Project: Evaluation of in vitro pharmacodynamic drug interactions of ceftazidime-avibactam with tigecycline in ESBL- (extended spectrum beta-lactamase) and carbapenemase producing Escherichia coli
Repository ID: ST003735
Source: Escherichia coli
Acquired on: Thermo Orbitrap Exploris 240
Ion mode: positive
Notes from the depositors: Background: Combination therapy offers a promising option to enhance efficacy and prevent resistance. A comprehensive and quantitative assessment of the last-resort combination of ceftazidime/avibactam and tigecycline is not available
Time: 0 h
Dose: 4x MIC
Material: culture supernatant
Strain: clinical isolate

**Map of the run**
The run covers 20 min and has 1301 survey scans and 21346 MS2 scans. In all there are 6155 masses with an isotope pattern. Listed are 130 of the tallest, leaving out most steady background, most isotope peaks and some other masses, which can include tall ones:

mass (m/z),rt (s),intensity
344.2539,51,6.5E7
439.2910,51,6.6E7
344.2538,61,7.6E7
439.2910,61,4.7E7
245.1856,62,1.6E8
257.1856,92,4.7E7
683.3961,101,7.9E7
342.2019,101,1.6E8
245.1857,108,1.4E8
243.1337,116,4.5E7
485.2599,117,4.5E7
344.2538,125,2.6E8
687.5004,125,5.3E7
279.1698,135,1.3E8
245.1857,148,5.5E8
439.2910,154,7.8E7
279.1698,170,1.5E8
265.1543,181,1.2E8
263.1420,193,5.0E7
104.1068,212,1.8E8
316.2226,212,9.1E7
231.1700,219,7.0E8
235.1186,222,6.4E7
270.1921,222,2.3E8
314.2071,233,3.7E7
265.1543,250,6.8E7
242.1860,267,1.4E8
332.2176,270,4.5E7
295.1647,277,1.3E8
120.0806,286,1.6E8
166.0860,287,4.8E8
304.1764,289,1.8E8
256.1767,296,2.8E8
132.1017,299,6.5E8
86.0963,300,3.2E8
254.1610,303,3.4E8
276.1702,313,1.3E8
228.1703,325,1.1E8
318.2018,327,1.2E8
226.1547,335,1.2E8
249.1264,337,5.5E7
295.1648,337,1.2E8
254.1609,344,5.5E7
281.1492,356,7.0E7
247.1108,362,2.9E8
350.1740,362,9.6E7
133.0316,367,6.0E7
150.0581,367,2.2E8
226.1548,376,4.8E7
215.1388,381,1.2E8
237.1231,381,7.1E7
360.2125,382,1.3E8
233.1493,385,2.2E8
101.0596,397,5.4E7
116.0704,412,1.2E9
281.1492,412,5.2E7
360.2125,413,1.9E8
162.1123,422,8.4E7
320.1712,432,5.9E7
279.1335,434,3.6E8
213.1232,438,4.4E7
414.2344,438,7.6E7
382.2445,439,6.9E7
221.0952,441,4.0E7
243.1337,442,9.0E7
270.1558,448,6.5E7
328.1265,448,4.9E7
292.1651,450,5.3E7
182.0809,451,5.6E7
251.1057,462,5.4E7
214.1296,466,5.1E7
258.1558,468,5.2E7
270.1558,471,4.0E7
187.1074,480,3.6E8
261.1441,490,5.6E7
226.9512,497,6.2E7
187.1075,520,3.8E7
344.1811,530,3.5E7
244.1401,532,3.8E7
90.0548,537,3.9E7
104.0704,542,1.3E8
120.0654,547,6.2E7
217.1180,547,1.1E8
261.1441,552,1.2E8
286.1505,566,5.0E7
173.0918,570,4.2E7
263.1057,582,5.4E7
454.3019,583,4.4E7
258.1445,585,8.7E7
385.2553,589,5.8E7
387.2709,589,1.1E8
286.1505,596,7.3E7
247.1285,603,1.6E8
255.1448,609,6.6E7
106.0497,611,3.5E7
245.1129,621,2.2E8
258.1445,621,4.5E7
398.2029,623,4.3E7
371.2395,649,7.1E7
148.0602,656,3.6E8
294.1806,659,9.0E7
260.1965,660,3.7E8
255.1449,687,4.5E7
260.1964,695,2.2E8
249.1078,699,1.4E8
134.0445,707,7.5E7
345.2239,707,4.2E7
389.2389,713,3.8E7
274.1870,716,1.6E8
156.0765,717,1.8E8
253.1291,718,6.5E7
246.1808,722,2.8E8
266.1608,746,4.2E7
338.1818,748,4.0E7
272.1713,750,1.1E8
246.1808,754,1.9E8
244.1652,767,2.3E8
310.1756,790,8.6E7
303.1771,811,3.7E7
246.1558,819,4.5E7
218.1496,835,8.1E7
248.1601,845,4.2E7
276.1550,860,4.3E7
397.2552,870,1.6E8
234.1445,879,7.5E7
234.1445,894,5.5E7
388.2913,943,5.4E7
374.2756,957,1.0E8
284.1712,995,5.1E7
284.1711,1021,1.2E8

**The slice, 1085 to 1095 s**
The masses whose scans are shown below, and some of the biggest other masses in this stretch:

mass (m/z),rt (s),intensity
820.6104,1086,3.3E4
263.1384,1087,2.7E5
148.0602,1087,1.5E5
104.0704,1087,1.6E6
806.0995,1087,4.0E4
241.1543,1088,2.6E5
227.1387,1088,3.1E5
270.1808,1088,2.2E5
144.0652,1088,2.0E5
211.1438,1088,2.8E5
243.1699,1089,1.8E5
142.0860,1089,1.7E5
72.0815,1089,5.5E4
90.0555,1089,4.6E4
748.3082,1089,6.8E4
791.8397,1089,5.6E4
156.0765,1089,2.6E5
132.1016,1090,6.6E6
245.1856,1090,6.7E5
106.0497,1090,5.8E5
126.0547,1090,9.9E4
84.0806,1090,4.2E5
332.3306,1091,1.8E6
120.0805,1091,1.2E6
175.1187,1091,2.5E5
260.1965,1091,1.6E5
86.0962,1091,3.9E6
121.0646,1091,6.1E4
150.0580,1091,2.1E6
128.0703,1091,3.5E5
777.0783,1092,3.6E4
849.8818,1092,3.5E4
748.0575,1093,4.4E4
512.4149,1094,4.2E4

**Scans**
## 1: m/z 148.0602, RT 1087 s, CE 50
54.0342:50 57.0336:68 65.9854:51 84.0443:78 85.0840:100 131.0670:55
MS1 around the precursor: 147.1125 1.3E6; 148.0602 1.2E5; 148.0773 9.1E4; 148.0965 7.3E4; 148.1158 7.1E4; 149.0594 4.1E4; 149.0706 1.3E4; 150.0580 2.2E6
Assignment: Ion formula C5H10NO4+; adduct and structure open. Much of the strong signal is not assigned to this ion. The spectrum may be mixed.

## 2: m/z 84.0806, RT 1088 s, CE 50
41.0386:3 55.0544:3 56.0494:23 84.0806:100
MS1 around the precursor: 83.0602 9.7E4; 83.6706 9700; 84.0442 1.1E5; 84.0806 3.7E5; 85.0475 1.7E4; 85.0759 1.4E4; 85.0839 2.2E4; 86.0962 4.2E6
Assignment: Ion formula C5H10N+; adduct and structure open. Confidence 1.00.
Peaks: 84.0806 = precursor; 56.0494 = C3H6N+ loss of C2H4; 55.0544 = C4H7+ loss of CH3N; 41.0386 = C3H5+ loss of C2H5N
Ranked candidates: Prolinol, OCC1CCCN1 as [M+H-H2O]+: 0.26; piperidin-3-ol, OC1CCCNC1 as [M+H-H2O]+: 0.10; Tetrahydropyridine, C1=CNCCC1 as [M+H]+: 0.05; not listed: 0.59

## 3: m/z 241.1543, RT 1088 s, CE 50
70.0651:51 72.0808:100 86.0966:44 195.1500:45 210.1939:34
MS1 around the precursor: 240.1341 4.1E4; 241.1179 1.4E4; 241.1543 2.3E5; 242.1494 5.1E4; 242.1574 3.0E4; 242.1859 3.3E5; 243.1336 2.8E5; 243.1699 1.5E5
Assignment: Ion formula C12H21N2O3+; adduct and structure open. Confidence 1.00.
Peaks: 195.1500 = C11H19N2O+ loss of CH2O2; 86.0966 = C5H12N+ loss of C7H9NO3; 72.0808 = C4H10N+ loss of C8H11NO3; 70.0651 = C4H8N+ loss of C8H13NO3

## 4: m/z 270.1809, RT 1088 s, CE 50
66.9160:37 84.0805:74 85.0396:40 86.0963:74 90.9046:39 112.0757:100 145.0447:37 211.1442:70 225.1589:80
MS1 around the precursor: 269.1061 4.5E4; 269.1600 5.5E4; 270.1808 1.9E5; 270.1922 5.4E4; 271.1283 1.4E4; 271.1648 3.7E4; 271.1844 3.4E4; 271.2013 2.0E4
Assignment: Ion formula C13H24N3O3+; adduct and structure open. Confidence 0.94.
Peaks: 225.1589 = C12H21N2O2+ loss of CH3NO; 211.1442 = C11H19N2O2+ loss of C2H5NO; 112.0757 = C6H10NO+ loss of C7H14N2O2; 86.0963 = C5H12N+ loss of C8H12N2O3; 85.0396 = C3H5N2O+ loss of C10H19NO2; 84.0805 = C5H10N+ loss of C8H14N2O3

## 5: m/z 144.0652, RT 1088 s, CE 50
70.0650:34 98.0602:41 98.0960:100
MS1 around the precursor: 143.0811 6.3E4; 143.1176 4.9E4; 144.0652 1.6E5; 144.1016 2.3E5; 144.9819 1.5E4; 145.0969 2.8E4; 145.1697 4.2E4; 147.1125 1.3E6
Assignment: C6H10NO3+; most likely C6H9NO3 as [M+H]+. No structure assigned. The spectrum may be mixed.

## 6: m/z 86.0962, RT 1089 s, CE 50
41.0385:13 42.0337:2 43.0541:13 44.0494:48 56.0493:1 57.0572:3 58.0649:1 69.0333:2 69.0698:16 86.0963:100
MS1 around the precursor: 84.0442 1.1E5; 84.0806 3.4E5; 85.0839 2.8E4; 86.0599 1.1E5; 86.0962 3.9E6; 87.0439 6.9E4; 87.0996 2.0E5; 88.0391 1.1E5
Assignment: Ion formula C5H12N+; adduct and structure open. Possibly formed in the source. Confidence 1.00.
Peaks: 86.0963 = precursor; 69.0698 = C5H9+ loss of NH3; 44.0494 = C2H6N+ loss of C3H6; 43.0541 = C3H7+ loss of C2H5N; 42.0337 = C2H4N+ loss of C3H8; 41.0385 = C3H5+ loss of C2H7N

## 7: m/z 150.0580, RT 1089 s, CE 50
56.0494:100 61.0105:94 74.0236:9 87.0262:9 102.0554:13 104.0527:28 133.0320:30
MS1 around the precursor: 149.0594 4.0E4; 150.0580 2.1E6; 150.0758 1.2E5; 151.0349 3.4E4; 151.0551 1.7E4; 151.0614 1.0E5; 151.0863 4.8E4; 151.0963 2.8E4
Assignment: Level 2: Methionine | C5H11NO2S | [M+H]+ | CSCCC(N)C(=O)O.
Peaks: 133.0320 = C5H9O2S+ loss of NH3; 104.0527 = C4H10NS+ loss of CH2O2; 102.0554 = C4H8NO2+ loss of CH4S; 87.0262 = C4H7S+ loss of CH5NO2; 74.0236 = C2H4NO2+ loss of C3H8S; 61.0105 = C2H5S+ loss of C3H7NO2; 56.0494 = C3H6N+ loss of C2H6O2S

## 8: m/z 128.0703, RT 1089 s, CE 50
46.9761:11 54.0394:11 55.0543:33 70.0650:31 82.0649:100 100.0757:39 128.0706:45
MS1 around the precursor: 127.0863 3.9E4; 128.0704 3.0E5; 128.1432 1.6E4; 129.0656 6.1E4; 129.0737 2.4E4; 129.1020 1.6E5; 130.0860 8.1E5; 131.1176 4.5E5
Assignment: Ion formula C6H10NO2+; adduct and structure open. Confidence 0.99.
Peaks: 128.0706 = precursor; 100.0757 = C5H10NO+ loss of CO; 82.0649 = C5H8N+ loss of CH2O2; 70.0650 = C4H8N+ loss of C2H2O2; 55.0543 = C4H7+ loss of C2H3NO2

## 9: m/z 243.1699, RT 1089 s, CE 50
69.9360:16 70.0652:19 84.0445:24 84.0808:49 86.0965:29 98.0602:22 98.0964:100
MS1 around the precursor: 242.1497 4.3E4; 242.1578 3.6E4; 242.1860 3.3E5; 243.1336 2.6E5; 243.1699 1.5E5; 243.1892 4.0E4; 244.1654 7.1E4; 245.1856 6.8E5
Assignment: Ion formula C12H23N2O3+; adduct and structure open. Confidence 0.96.
Peaks: 98.0964 = C6H12N+ loss of C6H11NO3; 98.0602 = C5H8NO+ loss of C7H15NO2; 86.0965 = C5H12N+ loss of C7H11NO3; 84.0808 = C5H10N+ loss of C7H13NO3; 84.0445 = C4H6NO+ loss of C8H17NO2; 70.0652 = C4H8N+ loss of C8H15NO3

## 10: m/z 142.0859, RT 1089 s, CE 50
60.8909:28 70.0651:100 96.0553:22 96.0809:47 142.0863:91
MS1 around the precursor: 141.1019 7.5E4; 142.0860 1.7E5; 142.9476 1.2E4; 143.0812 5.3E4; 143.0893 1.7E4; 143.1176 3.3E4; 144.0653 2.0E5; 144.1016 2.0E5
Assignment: C7H12NO2+; most likely C7H11NO2 as [M+H]+. No structure assigned. Confidence 0.71.
Peaks: 142.0863 = precursor; 96.0809 = C6H10N+ loss of CH2O2; 70.0651 = C4H8N+ loss of C3H4O2

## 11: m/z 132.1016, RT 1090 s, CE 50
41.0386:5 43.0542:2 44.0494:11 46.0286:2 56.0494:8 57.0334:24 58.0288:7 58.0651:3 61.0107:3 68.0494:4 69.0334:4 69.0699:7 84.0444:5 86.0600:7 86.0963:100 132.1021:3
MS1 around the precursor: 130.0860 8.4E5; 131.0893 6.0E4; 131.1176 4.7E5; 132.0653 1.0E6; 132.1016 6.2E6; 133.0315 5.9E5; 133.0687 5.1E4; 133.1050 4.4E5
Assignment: Likely Leucine, CC(C)CC(N)C(=O)O or a close isomer (C6H13NO2, [M+H]+). Confidence 0.84. Class: Carboxylic acids and derivatives.
Peaks: 132.1021 = precursor; 86.0963 = C5H12N+ loss of CH2O2; 86.0600 = C4H8NO+ loss of C2H6O; 84.0444 = C4H6NO+; 69.0699 = C5H9+ loss of CH5NO2; 58.0288 = C2H4NO+ loss of C4H10O; 57.0334 = C3H5O+ loss of C3H9NO; 56.0494 = C3H6N+ loss of C3H8O2; 44.0494 = C2H6N+ loss of C4H8O2; 41.0386 = C3H5+ loss of C3H9NO2

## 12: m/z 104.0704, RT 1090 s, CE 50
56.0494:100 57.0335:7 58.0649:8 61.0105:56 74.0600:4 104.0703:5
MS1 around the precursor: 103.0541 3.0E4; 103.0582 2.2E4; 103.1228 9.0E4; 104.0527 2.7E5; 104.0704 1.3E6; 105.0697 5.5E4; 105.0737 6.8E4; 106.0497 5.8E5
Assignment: C4H10NO2+; most likely C4H9NO2 as [M+H]+. No structure assigned. Confidence 0.86.
Peaks: 104.0703 = precursor; 74.0600 = C3H8NO+ loss of CH2O; 58.0649 = C3H8N+ loss of CH2O2; 57.0335 = C3H5O+ loss of CH5NO; 56.0494 = C3H6N+ loss of CH4O2
Ranked candidates for C4H9NO2 [M+H]+: (3-aminooxetan-3-yl)methanol, NC1(CO)COC1: 0.11; not listed: 0.89

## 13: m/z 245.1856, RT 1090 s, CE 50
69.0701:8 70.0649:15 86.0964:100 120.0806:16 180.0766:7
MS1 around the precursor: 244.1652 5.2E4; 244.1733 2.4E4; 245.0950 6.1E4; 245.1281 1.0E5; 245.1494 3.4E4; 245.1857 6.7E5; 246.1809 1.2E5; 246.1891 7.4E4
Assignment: Tentatively H-Leu-Ile-OH, CCC(C)C(NC(=O)C(N)CC(C)C)C(=O)O or a related isomer (C12H24N2O3, [M+H]+). Confidence 0.57.
Peaks: 120.0806 = C8H10N+; 86.0964 = C5H12N+ loss of C7H13NO3; 70.0649 = C4H8N+ loss of C8H17NO3; 69.0701 = C5H9+ loss of C7H16N2O3

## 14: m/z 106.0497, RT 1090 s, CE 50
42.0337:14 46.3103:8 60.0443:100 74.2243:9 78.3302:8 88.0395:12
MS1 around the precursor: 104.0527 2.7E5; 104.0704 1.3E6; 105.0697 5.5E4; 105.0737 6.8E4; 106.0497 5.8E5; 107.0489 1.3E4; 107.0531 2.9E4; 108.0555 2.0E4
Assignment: Likely SERINE, NC(CO)C(=O)O (C3H7NO3, [M+H]+). Confidence 0.72.
Peaks: 88.0395 = C3H6NO2+ loss of H2O; 60.0443 = C2H6NO+ loss of CH2O2; 42.0337 = C2H4N+ loss of CH2O2 + H2O
Ranked candidates for C3H7NO3 [M+H]+: SERINE, NC(CO)C(=O)O: 0.72; not listed: 0.28

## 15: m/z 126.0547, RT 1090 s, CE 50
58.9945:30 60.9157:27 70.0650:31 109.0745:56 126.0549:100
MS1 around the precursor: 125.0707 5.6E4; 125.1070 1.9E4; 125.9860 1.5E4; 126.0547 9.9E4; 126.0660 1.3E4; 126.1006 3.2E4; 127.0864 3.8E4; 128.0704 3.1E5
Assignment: Ion formula probably C6H8NO2+.

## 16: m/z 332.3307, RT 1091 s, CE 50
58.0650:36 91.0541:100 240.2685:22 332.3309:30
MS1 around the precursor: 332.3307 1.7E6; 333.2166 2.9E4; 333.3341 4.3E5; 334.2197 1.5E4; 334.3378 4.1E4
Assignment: Benzyl-dimethyl-tetradecylammonium, CCCCCCCCCCCCCC[N+](C)(C)Cc1ccccc1 or a close isomer (C23H42N, [M]+). Confidence 0.97.
Peaks: 332.3309 = precursor; 240.2685 = C16H34N+ loss of C7H8; 91.0541 = C7H7+; 58.0650 = C3H8N+

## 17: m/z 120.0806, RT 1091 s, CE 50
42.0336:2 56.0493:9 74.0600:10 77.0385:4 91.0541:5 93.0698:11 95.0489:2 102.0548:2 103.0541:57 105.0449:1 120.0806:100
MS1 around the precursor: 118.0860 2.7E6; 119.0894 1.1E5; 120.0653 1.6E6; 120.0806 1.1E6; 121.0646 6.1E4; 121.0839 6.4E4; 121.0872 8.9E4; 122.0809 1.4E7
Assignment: Ion formula C8H10N+; adduct and structure open. Possibly formed in the source. Confidence 1.00.
Peaks: 120.0806 = precursor; 103.0541 = C8H7+ loss of NH3; 93.0698 = C7H9+ loss of HCN; 91.0541 = C7H7+ loss of CH3N; 77.0385 = C6H5+ loss of C2H5N; 56.0493 = C3H6N+ loss of C5H4; 42.0336 = C2H4N+ loss of C6H6

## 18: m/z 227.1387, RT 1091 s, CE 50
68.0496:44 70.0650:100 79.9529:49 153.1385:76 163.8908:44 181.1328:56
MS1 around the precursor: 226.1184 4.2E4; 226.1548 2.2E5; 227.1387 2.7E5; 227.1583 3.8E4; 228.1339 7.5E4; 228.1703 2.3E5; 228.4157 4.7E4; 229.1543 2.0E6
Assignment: C11H19N2O3+; most likely C11H18N2O3 as [M+H]+. No structure assigned. Confidence 0.88. Class: Carboxylic acids and derivatives.
Peaks: 181.1328 = C10H17N2O+ loss of CH2O2; 153.1385 = C9H17N2+ loss of C2H2O3; 70.0650 = C4H8N+ loss of C7H11NO3; 68.0496 = C4H6N+ loss of C7H13NO3

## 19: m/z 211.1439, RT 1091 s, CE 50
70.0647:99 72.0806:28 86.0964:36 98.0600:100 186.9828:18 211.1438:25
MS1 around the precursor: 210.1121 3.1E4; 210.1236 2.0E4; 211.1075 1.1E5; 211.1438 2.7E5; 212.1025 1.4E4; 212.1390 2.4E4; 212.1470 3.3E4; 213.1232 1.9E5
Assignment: C11H19N2O2+; most likely C11H18N2O2 as [M+H]+. No structure assigned. Confidence 0.86.
Peaks: 211.1438 = precursor; 98.0600 = C5H8NO+ loss of C6H11NO; 86.0964 = C5H12N+ loss of C6H7NO2; 72.0806 = C4H10N+ loss of C7H9NO2; 70.0647 = C4H8N+ loss of C7H11NO2

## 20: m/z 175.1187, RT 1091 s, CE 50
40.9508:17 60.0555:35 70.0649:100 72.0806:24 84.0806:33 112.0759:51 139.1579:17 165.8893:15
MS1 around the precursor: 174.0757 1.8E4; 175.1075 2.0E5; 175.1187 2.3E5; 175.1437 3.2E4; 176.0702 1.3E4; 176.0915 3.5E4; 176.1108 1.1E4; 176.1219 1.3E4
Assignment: Likely Arginine, NC(N)=NCCCC(N)C(=O)O (C6H14N4O2, [M+H]+). Confidence 0.74. The spectrum may be mixed.
Peaks: 84.0806 = C5H10N+ loss of CH5N3O2; 72.0806 = C4H10N+ loss of C2H5N3O2; 70.0649 = C4H8N+ loss of C2H7N3O2
Ranked candidates for C6H14N4O2 [M+H]+: Arginine, NC(N)=NCCCC(N)C(=O)O: 0.74; not listed: 0.26

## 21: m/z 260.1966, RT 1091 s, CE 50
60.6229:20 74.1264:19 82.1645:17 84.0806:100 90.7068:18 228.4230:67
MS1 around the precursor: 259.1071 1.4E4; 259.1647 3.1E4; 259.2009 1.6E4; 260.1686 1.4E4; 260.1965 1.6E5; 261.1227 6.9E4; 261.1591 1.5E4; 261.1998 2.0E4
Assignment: Ion formula C12H26N3O3+; adduct and structure open. This scan alone may not settle the call. Much of the strong signal is not assigned to this ion.

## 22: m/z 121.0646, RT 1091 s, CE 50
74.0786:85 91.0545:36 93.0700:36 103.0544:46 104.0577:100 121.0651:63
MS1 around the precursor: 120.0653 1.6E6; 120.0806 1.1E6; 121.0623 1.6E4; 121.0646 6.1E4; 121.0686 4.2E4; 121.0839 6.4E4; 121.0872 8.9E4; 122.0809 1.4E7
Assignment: Ion formula C8H9O+; adduct and structure open. The spectrum may be mixed.

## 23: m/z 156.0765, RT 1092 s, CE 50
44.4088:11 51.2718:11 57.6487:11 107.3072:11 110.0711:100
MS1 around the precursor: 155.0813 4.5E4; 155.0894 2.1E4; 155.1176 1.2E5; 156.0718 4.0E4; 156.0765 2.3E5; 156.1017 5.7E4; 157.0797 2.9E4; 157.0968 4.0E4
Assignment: Likely histidine, NC(Cc1c[nH]cn1)C(=O)O (C6H9N3O2, [M+H]+). This scan alone may not settle the call. Confidence 0.88.
Peaks: 110.0711 = C5H8N3+ histidine immonium
Ranked candidates for C6H9N3O2 [M+H]+: histidine, NC(Cc1c[nH]cn1)C(=O)O: 0.88; not listed: 0.12

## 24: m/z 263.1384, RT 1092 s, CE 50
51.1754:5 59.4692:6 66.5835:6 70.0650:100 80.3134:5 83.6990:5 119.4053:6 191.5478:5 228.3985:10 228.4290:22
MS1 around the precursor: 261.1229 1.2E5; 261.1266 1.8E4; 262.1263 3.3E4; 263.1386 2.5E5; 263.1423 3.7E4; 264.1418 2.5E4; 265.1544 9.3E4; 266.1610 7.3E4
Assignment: C14H19N2O3+; most likely C14H18N2O3 as [M+H]+. No structure assigned. This scan alone may not settle the call. Confidence 0.91.
Peaks: 70.0650 = C4H8N+ loss of C10H11NO3
Ranked candidates for C14H18N2O3 [M+H]+: Prolylyphenylalanine, O=C(O)C(Cc1ccccc1)NC(=O)C1CCCN1: 0.29; not listed: 0.71

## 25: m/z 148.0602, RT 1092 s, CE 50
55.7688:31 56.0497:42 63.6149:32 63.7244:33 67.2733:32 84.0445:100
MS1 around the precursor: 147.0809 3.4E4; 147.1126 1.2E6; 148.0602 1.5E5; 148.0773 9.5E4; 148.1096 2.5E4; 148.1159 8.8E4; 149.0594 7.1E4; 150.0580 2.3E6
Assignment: Likely glutamic acid, NC(CCC(=O)O)C(=O)O or a close isomer (C5H9NO4, [M+H]+). Confidence 0.75. Class: Carboxylic acids and derivatives. The spectrum may be mixed.
Peaks: 84.0445 = C4H6NO+ loss of CH2O2 + H2O; 56.0497 = C3H6N+ loss of C2H4O4
Ranked candidates for C5H9NO4 [M+H]+: glutamic acid, NC(CCC(=O)O)C(=O)O: 0.46; not listed: 0.54

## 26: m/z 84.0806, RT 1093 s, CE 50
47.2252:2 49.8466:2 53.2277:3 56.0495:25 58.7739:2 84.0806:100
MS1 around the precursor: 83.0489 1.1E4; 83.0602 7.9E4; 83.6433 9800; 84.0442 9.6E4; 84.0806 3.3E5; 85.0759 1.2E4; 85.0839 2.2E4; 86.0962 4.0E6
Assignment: Ion formula C5H10N+; adduct and structure open. This scan alone may not settle the call. Confidence 0.98.
Peaks: 84.0806 = precursor; 56.0495 = C3H6N+ loss of C2H4
Ranked candidates for C5H11NO [M+H-H2O]+: Prolinol, OCC1CCCN1: 0.22; not listed: 0.78

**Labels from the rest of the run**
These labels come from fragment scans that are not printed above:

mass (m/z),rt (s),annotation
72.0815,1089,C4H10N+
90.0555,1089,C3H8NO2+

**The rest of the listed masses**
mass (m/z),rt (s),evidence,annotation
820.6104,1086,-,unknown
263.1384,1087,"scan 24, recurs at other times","probably C14H18N2O3 [M+H]+ (perhaps background, or a peak's tail)"
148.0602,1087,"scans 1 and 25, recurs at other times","likely glutamic acid or an isomer, C5H9NO4 [M+H]+ (the spectrum may be mixed) (perhaps background, or a peak's tail)"
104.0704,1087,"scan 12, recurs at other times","probably C4H9NO2 [M+H]+ (perhaps background, or a peak's tail)"
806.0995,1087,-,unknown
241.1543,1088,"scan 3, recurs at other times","C12H21N2O3+ (perhaps background, or a peak's tail)"
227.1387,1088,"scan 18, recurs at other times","probably C11H18N2O3 [M+H]+ (perhaps background, or a peak's tail)"
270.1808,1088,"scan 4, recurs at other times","C13H24N3O3+ (perhaps background, or a peak's tail)"
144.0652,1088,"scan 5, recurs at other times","probably C6H9NO3 [M+H]+ (the spectrum may be mixed) (perhaps background, or a peak's tail)"
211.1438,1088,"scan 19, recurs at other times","probably C11H18N2O2 [M+H]+ (perhaps background, or a peak's tail)"
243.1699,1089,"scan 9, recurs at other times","C12H23N2O3+ (perhaps background, or a peak's tail)"
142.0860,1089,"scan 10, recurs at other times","probably C7H11NO2 [M+H]+ (perhaps background, or a peak's tail)"
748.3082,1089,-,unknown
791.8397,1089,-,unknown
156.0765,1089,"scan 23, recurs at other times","likely histidine, C6H9N3O2 [M+H]+ (perhaps background, or a peak's tail)"
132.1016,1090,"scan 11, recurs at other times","likely Leucine or an isomer, C6H13NO2 [M+H]+ (perhaps background, or a peak's tail)"
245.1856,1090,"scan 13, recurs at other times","tentatively H-Leu-Ile-OH or an isomer, C12H24N2O3 [M+H]+ (perhaps background, or a peak's tail)"
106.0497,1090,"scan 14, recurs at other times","likely SERINE, C3H7NO3 [M+H]+ (perhaps background, or a peak's tail)"
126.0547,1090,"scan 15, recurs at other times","tentatively C6H8NO2+ (perhaps background, or a peak's tail)"
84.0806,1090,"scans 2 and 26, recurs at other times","C5H10N+ (perhaps background, or a peak's tail)"
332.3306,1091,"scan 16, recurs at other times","Benzyl-dimethyl-tetradecylammonium or an isomer, C23H42N [M]+, usually a lab contaminant (perhaps background, or a peak's tail)"
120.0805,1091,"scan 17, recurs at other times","C8H10N+ (perhaps background, or a peak's tail)"
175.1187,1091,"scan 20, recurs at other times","likely Arginine, C6H14N4O2 [M+H]+ (the spectrum may be mixed) (perhaps background, or a peak's tail)"
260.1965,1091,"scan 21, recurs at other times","probably C12H26N3O3+ (the spectrum may be mixed) (perhaps background, or a peak's tail)"
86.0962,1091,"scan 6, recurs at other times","C5H12N+ (perhaps background, or a peak's tail)"
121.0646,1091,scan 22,probably C8H9O+ (the spectrum may be mixed)
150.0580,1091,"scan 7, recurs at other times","putatively Methionine, C5H11NO2S [M+H]+ (perhaps background, or a peak's tail)"
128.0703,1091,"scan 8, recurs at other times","C6H10NO2+ (perhaps background, or a peak's tail)"
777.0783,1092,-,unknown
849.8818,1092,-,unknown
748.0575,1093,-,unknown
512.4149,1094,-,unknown